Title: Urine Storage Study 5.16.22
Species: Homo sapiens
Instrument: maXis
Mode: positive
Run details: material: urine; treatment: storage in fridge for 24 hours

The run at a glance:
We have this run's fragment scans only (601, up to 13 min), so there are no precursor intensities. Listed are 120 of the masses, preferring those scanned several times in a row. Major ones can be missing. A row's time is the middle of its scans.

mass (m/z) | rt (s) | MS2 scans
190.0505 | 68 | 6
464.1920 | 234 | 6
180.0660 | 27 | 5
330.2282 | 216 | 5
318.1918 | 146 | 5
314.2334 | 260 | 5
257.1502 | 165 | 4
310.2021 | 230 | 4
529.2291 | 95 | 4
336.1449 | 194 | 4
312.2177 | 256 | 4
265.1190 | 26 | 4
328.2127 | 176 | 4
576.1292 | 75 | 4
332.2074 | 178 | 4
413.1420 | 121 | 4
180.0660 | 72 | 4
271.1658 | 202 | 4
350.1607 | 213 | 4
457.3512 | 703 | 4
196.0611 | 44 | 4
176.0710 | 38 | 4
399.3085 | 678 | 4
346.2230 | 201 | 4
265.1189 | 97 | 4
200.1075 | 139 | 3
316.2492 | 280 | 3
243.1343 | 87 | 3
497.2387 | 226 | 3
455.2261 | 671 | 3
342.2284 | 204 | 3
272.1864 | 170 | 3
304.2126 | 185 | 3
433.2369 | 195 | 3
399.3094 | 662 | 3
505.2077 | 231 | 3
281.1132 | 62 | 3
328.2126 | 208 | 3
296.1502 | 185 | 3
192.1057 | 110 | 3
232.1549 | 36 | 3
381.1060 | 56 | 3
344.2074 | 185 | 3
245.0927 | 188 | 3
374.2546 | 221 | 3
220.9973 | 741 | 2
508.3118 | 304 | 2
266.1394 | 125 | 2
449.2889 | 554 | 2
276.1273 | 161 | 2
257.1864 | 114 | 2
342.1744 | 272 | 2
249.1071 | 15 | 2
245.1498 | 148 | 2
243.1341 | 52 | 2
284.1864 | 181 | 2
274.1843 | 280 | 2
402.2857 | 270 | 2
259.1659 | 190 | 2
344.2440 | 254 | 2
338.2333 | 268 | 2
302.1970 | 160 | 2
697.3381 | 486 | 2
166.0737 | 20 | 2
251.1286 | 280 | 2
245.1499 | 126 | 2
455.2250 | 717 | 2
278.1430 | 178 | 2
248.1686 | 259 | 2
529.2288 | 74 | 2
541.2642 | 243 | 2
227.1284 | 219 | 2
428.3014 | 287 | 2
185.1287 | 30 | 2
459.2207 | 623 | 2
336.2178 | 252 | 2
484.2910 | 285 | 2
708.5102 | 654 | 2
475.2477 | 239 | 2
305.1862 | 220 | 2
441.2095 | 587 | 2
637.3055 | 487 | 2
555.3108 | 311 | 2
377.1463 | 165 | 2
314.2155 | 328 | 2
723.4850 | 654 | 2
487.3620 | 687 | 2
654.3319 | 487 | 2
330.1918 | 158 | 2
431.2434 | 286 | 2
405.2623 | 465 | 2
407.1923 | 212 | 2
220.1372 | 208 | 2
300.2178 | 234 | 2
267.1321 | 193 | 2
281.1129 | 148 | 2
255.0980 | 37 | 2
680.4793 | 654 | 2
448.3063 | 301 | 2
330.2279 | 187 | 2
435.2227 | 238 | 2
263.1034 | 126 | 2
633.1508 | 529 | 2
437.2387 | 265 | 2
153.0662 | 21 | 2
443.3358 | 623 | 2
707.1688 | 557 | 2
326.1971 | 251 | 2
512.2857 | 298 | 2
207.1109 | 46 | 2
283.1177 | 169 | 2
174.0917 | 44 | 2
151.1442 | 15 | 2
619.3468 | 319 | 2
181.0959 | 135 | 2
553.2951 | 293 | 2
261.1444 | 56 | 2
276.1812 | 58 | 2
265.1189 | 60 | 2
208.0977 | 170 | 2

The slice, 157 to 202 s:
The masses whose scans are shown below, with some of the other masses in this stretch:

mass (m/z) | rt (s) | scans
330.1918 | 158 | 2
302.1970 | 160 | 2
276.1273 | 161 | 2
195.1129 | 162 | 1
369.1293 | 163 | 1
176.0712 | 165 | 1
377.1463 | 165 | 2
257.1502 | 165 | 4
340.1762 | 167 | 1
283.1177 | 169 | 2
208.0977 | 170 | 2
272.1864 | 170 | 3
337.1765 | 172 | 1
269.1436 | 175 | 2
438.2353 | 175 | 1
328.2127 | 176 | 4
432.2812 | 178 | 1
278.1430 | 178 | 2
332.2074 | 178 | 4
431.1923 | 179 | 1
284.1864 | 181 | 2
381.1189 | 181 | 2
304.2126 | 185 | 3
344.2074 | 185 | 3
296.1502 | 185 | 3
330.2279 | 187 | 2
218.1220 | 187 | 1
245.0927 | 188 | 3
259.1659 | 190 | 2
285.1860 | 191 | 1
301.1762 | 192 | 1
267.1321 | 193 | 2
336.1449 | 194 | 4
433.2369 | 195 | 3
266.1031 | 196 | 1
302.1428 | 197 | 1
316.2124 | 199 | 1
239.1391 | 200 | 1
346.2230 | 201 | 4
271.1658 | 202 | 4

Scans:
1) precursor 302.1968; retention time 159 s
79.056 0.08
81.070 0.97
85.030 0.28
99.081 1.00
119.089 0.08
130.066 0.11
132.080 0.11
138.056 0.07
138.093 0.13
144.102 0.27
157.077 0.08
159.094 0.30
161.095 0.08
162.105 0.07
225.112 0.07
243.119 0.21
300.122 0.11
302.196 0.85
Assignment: C15H28NO5+; most likely C15H27NO5 as [M+H]+. No structure assigned. A better scan would help confirm this. (p = 0.87).
Chance of each structure for C15H27NO5 [M+H]+: CC1CCCC(CC(=O)OC(CC(=O)[O-])C[N+](C)(C)C)O1 (in silico), p=0.11; CCC1CCC(CC(=O)OC(CC(=O)[O-])C[N+](C)(C)C)O1 (in silico), p=0.03; something else, p=0.86
Assigned peaks: 81.070 C6H9+; 85.030 C4H5O2+; 99.081 C6H11O+; 130.066 C9H8N+; 138.056 C7H8NO2+; 138.093 C8H12NO+; 144.102 C7H14NO2+; 225.112 C12H17O4+; 302.196 C15H28NO5+ (precursor)

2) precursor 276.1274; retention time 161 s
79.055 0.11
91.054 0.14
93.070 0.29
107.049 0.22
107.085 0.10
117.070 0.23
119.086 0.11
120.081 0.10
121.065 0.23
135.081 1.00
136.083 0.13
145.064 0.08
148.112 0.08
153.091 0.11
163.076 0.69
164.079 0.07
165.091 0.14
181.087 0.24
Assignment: Tentative composition C12H22NO4S+. (p = 0.66).
Assigned peaks: 79.055 C6H7+; 91.054 C7H7+; 93.070 C7H9+; 107.049 C7H7O+; 107.085 C8H11+; 117.070 C9H9+; 119.086 C9H11+; 121.065 C8H9O+; 135.081 C9H11O+; 153.091 C9H13O2+; 163.076 C10H11O2+; 165.091 C10H13O2+; 181.087 C10H13O3+

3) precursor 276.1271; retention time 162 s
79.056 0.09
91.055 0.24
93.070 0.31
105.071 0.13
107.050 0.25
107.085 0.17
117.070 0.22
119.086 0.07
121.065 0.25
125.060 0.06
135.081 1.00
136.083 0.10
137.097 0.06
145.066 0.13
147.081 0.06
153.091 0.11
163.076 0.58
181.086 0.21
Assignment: Tentative composition C12H22NO4S+. (p = 0.66).
Assigned peaks: 91.055 C7H7+; 93.070 C7H9+; 105.071 C8H9+; 107.050 C7H7O+; 107.085 C8H11+; 117.070 C9H9+; 119.086 C9H11+; 121.065 C8H9O+; 125.060 C7H9O2+; 135.081 C9H11O+; 137.097 C9H13O+; 145.066 C10H9O+; 147.081 C10H11O+; 153.091 C9H13O2+; 163.076 C10H11O2+; 181.086 C10H13O3+

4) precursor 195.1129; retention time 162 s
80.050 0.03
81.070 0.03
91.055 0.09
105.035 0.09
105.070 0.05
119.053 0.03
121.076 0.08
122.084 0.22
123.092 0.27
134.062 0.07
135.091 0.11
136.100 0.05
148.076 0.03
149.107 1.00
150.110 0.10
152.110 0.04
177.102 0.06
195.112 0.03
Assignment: C10H15N2O2+; most likely C10H14N2O2 as [M+H]+. No structure assigned. (p = 0.93). Likely class: Diazines.
Chance of each structure for C10H14N2O2 [M+H]+: 4-(5,6-dimethylpyrazin-2-yl)butanoic acid, Cc1ncc(CCCC(=O)O)nc1C, p=0.10; Cc1cnc(C)c(CCCC(=O)O)n1 (in silico), p=0.07; Cc1cnc(CCCC(=O)O)c(C)n1 (in silico), p=0.04; something else, p=0.79
Assigned peaks: 91.055 C7H7+; 105.035 C7H5O+ loss of C3H10N2O; 105.070 C8H9+ loss of C2H6N2O2; 121.076 C7H9N2+ loss of C3H6O2; 122.084 C7H10N2+•; 123.092 C7H11N2+ loss of C3H4O2; 135.091 C8H11N2+ loss of C2H4O2; 149.107 C9H13N2+ loss of CH2O2; 177.102 C10H13N2O+ loss of H2O; 195.112 C10H15N2O2+ (precursor)

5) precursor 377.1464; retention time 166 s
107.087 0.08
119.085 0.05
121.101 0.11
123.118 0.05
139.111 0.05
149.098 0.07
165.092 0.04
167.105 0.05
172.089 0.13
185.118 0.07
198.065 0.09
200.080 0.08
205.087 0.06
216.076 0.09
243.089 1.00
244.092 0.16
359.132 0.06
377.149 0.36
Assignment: [M+H]+ of C17H20N4O6, probably Riboflavin, Cc1cc2nc3c(=O)[nH]c(=O)nc-3n(CC(O)C(O)C(O)CO)c2cc1C. (p = 0.89).
Chance of each structure for C17H20N4O6 [M+H]+: Riboflavin, Cc1cc2nc3c(=O)[nH]c(=O)nc-3n(CC(O)C(O)C(O)CO)c2cc1C, p=0.89; something else, p=0.11
Assigned peaks: 121.101 C9H13+; 123.118 C9H15+; 165.092 C10H13O2+; 172.089 C12H12O+•; 185.118 C10H17O3+; 205.087 C12H13O3+; 216.076 C11H10N3O2+; 243.089 C12H11N4O2+; 377.149 C17H21N4O6+ (precursor)

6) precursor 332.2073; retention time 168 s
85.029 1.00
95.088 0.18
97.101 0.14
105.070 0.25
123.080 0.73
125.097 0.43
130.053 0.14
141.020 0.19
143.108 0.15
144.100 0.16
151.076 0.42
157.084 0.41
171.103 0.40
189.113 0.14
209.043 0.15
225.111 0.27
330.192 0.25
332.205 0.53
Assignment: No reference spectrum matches. Formula: undetermined. Low-mass fragments fit 125.097 C8H13O+, 105.070 C8H9+, 97.101 C7H13+, 85.029 C4H5O2+.

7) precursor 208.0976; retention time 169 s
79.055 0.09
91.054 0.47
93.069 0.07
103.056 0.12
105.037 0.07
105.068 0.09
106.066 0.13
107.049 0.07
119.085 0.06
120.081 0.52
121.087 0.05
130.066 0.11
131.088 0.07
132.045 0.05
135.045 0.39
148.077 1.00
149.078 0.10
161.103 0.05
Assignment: C11H14NO3+; most likely C11H13NO3 as [M+H]+. No structure assigned. (p = 0.85).
Assigned peaks: 79.055 C6H7+; 91.054 C7H7+; 106.066 C7H8N+; 107.049 C7H7O+; 120.081 C8H10N+ loss of C3H4O3; 130.066 C9H8N+ loss of C2H6O3; 132.045 C8H6NO+ loss of C3H8O2; 135.045 C8H7O2+ loss of C3H7NO; 148.077 C9H10NO+ loss of C2H4O2

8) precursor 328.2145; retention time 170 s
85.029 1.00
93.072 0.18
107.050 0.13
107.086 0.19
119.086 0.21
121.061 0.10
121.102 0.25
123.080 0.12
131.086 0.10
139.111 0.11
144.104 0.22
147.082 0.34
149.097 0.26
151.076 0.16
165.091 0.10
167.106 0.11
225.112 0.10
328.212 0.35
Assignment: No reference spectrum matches. Formula: undetermined. Low-mass fragments fit 149.097 C10H13O+, 121.102 C9H13+, 119.086 C9H11+, 107.086 C8H11+, 107.050 C7H7O+.

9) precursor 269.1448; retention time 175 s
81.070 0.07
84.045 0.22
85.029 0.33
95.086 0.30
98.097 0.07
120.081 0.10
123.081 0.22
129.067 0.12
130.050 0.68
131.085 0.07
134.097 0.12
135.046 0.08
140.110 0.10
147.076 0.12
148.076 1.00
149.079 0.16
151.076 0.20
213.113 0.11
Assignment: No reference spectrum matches. Formula: undetermined. Low-mass fragments fit 147.076 C5H11N2O3+, 134.097 C9H12N+, 120.081 C8H10N+, 98.097 C6H12N+.

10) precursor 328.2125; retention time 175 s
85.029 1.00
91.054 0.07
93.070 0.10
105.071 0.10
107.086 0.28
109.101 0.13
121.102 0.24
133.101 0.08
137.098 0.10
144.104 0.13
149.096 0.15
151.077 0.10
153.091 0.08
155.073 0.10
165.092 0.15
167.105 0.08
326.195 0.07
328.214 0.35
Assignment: Composition C17H30NO5+; not identified further. (p = 0.92).
Assigned peaks: 85.029 C4H5O2+; 91.054 C7H7+; 93.070 C7H9+; 107.086 C8H11+; 109.101 C8H13+; 121.102 C9H13+; 133.101 C10H13+; 149.096 C10H13O+; 153.091 C9H13O2+; 165.092 C10H13O2+; 328.214 C17H30NO5+ (precursor)

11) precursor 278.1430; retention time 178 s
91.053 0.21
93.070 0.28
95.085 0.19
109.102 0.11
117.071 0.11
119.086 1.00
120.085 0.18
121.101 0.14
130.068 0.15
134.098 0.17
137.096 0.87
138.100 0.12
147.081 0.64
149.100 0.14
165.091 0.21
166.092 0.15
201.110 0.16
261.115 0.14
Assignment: C12H24NO4S+; most likely C12H20O4S as [M+NH4]+. No structure assigned. (p = 0.70).
Assigned peaks: 93.070 C7H9+; 95.085 C7H11+; 109.102 C8H13+; 117.071 C9H9+; 119.086 C9H11+; 121.101 C9H13+; 137.096 C9H13O+; 147.081 C10H11O+; 149.100 C7H17OS+; 165.091 C10H13O2+

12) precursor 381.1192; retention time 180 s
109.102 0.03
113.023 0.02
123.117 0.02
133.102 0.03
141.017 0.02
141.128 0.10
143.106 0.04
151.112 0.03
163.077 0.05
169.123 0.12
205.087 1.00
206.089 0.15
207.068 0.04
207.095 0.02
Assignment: Tentative composition C18H21O9+. (p = 0.83).
Assigned peaks: 143.106 C8H15O2+; 169.123 C10H17O2+; 205.087 C12H13O3+

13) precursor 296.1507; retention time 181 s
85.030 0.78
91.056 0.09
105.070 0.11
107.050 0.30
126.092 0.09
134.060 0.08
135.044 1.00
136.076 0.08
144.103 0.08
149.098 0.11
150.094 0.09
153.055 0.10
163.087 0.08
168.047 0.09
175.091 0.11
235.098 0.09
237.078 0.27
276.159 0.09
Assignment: Composition C15H22NO5+; not identified further. A better scan would help confirm this. (p = 0.96).
Assigned peaks: 85.030 C4H5O2+; 105.070 C8H9+; 107.050 C7H7O+; 126.092 C7H12NO+; 134.060 C8H8NO+; 135.044 C8H7O2+; 136.076 C8H10NO+; 144.103 C7H14NO2+; 153.055 C8H9O3+; 235.098 C13H15O4+ loss of C2H7NO

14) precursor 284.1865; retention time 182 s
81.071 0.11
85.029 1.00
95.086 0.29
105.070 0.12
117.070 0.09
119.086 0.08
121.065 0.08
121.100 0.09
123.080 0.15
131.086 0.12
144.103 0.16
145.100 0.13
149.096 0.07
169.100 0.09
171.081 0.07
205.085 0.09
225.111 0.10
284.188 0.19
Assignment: Composition C15H26NO4+; not identified further. (p = 0.92).
Assigned peaks: 85.029 C4H5O2+; 95.086 C7H11+; 105.070 C8H9+; 117.070 C9H9+; 119.086 C9H11+; 121.065 C8H9O+; 123.080 C8H11O+; 131.086 C10H11+; 144.103 C7H14NO2+; 149.096 C10H13O+; 171.081 C12H11O+; 284.188 C15H26NO4+ (precursor)

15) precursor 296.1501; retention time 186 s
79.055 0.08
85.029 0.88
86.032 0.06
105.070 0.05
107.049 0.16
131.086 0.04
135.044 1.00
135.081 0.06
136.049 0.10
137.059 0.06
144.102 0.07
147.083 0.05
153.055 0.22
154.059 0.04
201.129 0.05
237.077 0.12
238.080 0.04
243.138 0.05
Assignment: Composition C15H22NO5+; not identified further. (p = 0.99).
Assigned peaks: 79.055 C6H7+; 85.029 C4H5O2+; 105.070 C8H9+; 107.049 C7H7O+; 131.086 C10H11+; 135.044 C8H7O2+; 135.081 C9H11O+; 144.102 C7H14NO2+; 153.055 C8H9O3+; 237.077 C12H13O5+ loss of C3H9N

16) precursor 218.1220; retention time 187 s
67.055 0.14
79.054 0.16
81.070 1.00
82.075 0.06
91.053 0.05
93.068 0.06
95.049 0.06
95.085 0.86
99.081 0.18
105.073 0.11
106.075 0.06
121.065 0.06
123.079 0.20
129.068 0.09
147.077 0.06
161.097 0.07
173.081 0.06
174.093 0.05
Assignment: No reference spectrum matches. Tentative formulas, best first: C10H20NO2S+ 0.19. Low-mass fragments fit 99.081 C6H11O+, 95.085 C7H11+, 81.070 C6H9+.

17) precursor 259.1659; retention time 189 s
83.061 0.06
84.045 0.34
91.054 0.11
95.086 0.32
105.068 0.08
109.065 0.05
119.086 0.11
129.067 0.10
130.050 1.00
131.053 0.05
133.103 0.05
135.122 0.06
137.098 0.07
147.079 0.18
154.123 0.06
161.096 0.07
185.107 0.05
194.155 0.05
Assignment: C12H23N2O4+; most likely C12H22N2O4 as [M+H]+. No structure assigned. (p = 0.96). Likely class: Carboxylic acids and derivatives.
Chance of each structure for C12H22N2O4 [M+H]+: Gln-C7:0, CCCCCCC(=O)NC(CCC(N)=O)C(=O)O, p=0.19; 4-methylhexanoylglutamine, CCC(C)CCC(=O)NC(CCC(N)=O)C(=O)O, p=0.10; CC(C)CCCC(=O)NC(CCC(N)=O)C(=O)O (in silico), p=0.06; something else, p=0.65
Assigned peaks: 83.061 C4H7N2+; 84.045 C4H6NO+; 91.054 C7H7+; 95.086 C7H11+; 109.065 C7H9O+; 119.086 C9H11+; 130.050 C5H8NO3+; 154.123 C9H16NO+; 161.096 C11H13O+

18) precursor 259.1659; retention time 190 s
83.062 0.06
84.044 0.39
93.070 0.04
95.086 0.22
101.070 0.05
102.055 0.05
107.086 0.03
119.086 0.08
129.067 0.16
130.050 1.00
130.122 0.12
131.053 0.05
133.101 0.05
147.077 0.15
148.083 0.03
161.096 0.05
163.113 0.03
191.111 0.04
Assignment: Tentatively 4-methylhexanoylglutamine, CCC(C)CCC(=O)NC(CCC(N)=O)C(=O)O or a related isomer (C12H22N2O4, [M+H]+). (p = 0.52).
Assigned peaks: 84.044 C4H6NO+; 95.086 C7H11+; 101.070 C4H9N2O+; 102.055 C4H8NO2+; 119.086 C9H11+; 130.050 C5H8NO3+; 133.101 C10H13+; 147.077 C5H11N2O3+; 161.096 C11H13O+

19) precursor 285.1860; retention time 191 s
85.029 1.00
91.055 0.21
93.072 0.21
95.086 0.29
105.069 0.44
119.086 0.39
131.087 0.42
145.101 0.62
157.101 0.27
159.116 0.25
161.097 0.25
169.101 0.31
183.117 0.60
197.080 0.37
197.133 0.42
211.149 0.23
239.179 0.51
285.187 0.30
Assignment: Composition C19H25O2+; not identified further. (p = 0.99).
Assigned peaks: 85.029 C4H5O2+; 91.055 C7H7+; 95.086 C7H11+; 105.069 C8H9+; 119.086 C9H11+; 145.101 C11H13+; 157.101 C12H13+; 159.116 C12H15+; 161.097 C11H13O+; 169.101 C13H13+; 183.117 C14H15+; 197.133 C15H17+ loss of C4H8O2; 211.149 C16H19+ loss of C3H6O2; 239.179 C18H23+ loss of CH2O2; 285.187 C19H25O2+ (precursor)

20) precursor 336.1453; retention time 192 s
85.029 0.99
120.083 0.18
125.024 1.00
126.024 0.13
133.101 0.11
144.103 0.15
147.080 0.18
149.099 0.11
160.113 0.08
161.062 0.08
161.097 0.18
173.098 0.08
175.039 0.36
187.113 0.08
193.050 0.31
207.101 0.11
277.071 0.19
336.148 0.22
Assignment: C17H22NO6+; most likely C17H21NO6 as [M+H]+. No structure assigned. (p = 0.75).
Assigned peaks: 85.029 C4H5O2+; 125.024 C6H5O3+; 133.101 C10H13+; 144.103 C7H14NO2+; 147.080 C10H11O+; 160.113 C11H14N+; 161.097 C11H13O+; 175.039 C10H7O3+; 193.050 C10H9O4+; 207.101 C12H15O3+; 277.071 C14H13O6+ loss of C3H9N; 336.148 C17H22NO6+ (precursor)

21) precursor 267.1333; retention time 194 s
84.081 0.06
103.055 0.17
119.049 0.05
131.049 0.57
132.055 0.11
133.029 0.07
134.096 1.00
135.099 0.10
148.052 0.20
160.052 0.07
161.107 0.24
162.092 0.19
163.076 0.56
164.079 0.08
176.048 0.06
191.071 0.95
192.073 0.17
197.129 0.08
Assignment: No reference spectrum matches. Formula: undetermined. Low-mass fragments fit 161.107 C10H13N2+, 134.096 C9H12N+, 103.055 C8H7+, 84.081 C5H10N+.

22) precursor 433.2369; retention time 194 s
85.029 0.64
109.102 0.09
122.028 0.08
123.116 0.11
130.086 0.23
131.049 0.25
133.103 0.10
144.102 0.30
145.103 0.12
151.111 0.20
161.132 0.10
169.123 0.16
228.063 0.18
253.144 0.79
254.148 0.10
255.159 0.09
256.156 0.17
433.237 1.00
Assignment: Tentative composition C20H37N2O6S+. (p = 0.74).
Assigned peaks: 85.029 C4H5O2+; 109.102 C8H13+; 122.028 C3H8NO2S+; 123.116 C9H15+; 130.086 C6H12NO2+; 131.049 C9H7O+; 144.102 C7H14NO2+; 151.111 C10H15O+; 161.132 C12H17+; 169.123 C10H17O2+; 228.063 C10H12O6+•; 253.144 C14H21O4+; 256.156 C13H22NO4+; 433.237 C20H37N2O6S+ (precursor)

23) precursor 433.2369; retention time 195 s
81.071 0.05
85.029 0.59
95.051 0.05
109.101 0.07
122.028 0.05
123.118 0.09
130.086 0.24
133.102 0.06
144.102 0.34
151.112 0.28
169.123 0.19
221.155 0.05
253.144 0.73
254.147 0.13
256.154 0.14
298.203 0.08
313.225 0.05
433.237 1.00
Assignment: Tentative composition C20H37N2O6S+. (p = 0.74).
Assigned peaks: 81.071 C6H9+; 85.029 C4H5O2+; 109.101 C8H13+; 122.028 C3H8NO2S+; 123.118 C9H15+; 130.086 C6H12NO2+; 133.102 C10H13+; 144.102 C7H14NO2+; 151.112 C10H15O+; 169.123 C10H17O2+; 221.155 C14H21O2+; 253.144 C14H21O4+; 256.154 C13H22NO4+; 433.237 C20H37N2O6S+ (precursor)

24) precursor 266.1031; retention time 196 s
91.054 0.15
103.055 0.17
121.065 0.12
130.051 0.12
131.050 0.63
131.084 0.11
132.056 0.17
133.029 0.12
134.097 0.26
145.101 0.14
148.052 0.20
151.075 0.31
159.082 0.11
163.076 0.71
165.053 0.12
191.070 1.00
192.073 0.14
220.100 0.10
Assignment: C13H16NO5+; most likely C13H15NO5 as [M+H]+. No structure assigned. A better scan would help confirm this. (p = 0.89).
Chance of each structure for C13H15NO5 [M+H]+: COc1ccc(C=CC(=O)NCC(=O)O)cc1OC (in silico), p=0.12; something else, p=0.88
Assigned peaks: 91.054 C7H7+; 103.055 C8H7+; 121.065 C8H9O+; 130.051 C5H8NO3+; 131.050 C9H7O+; 133.029 C8H5O2+; 134.097 C9H12N+; 145.101 C11H13+; 148.052 C9H8O2+•; 151.075 C9H11O2+; 163.076 C10H11O2+; 191.070 C11H11O3+ loss of C2H5NO2

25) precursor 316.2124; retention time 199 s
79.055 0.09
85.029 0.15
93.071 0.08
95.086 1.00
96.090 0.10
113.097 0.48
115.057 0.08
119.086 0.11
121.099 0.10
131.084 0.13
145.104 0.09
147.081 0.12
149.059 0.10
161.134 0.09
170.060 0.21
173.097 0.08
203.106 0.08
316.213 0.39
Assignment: Tentative composition C16H30NO5+. (p = 0.85).
Assigned peaks: 79.055 C6H7+; 85.029 C4H5O2+; 93.071 C7H9+; 95.086 C7H11+; 119.086 C9H11+; 147.081 C10H11O+; 149.059 C9H9O2+; 161.134 C12H17+; 173.097 C12H13O+; 316.213 C16H30NO5+ (precursor)

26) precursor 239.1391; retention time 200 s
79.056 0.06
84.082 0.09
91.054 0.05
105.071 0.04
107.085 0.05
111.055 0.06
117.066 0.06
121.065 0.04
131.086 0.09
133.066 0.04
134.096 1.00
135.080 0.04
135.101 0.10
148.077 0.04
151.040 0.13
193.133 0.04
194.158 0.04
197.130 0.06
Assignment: Composition C12H19N2O3+; not identified further. (p = 0.98).
Assigned peaks: 84.082 C5H10N+; 91.054 C7H7+; 107.085 C8H11+; 117.066 C4H9N2O2+; 121.065 C8H9O+; 131.086 C10H11+; 133.066 C9H9O+; 134.096 C9H12N+; 148.077 C9H10NO+ loss of C3H9NO2; 151.040 C8H7O3+ loss of C4H12N2; 193.133 C11H17N2O+ loss of CH2O2

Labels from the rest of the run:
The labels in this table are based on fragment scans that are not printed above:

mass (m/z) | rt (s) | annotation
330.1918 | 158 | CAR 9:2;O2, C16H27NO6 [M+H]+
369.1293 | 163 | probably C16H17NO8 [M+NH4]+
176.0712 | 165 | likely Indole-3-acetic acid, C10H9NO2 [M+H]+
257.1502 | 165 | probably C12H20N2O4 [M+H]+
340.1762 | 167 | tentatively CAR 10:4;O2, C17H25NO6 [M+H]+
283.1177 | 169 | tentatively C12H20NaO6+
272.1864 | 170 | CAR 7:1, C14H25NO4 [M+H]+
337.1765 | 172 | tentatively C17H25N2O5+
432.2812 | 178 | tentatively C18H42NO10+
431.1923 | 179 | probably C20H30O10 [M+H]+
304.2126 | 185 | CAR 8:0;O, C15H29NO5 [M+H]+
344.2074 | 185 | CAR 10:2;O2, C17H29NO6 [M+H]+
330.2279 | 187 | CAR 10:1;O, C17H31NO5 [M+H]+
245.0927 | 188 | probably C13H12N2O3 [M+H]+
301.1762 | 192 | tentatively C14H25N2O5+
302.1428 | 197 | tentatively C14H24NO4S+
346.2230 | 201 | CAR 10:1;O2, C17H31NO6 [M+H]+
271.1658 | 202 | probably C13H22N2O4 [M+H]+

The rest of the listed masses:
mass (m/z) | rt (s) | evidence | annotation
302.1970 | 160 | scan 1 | probably C15H27NO5 [M+H]+
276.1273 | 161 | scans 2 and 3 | tentatively C12H22NO4S+
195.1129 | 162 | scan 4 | probably C10H14N2O2 [M+H]+
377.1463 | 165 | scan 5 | likely Riboflavin, C17H20N4O6 [M+H]+
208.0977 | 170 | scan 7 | probably C11H13NO3 [M+H]+
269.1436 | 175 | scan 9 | unlabelled
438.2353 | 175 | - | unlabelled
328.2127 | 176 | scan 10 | C17H30NO5+
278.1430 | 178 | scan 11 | probably C12H20O4S [M+NH4]+
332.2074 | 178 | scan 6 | unlabelled
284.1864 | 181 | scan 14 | C15H26NO4+
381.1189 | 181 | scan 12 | tentatively C18H21O9+
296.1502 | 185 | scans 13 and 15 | probably C15H22NO5+
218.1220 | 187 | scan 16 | unlabelled
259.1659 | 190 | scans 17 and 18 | tentatively 4-methylhexanoylglutamine or an isomer, C12H22N2O4 [M+H]+
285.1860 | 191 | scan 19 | C19H25O2+
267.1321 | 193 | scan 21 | unlabelled
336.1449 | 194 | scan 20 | probably C17H21NO6 [M+H]+
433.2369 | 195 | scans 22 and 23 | tentatively C20H37N2O6S+
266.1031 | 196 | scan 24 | probably C13H15NO5 [M+H]+
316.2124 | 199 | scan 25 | tentatively C16H30NO5+
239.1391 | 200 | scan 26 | C12H19N2O3+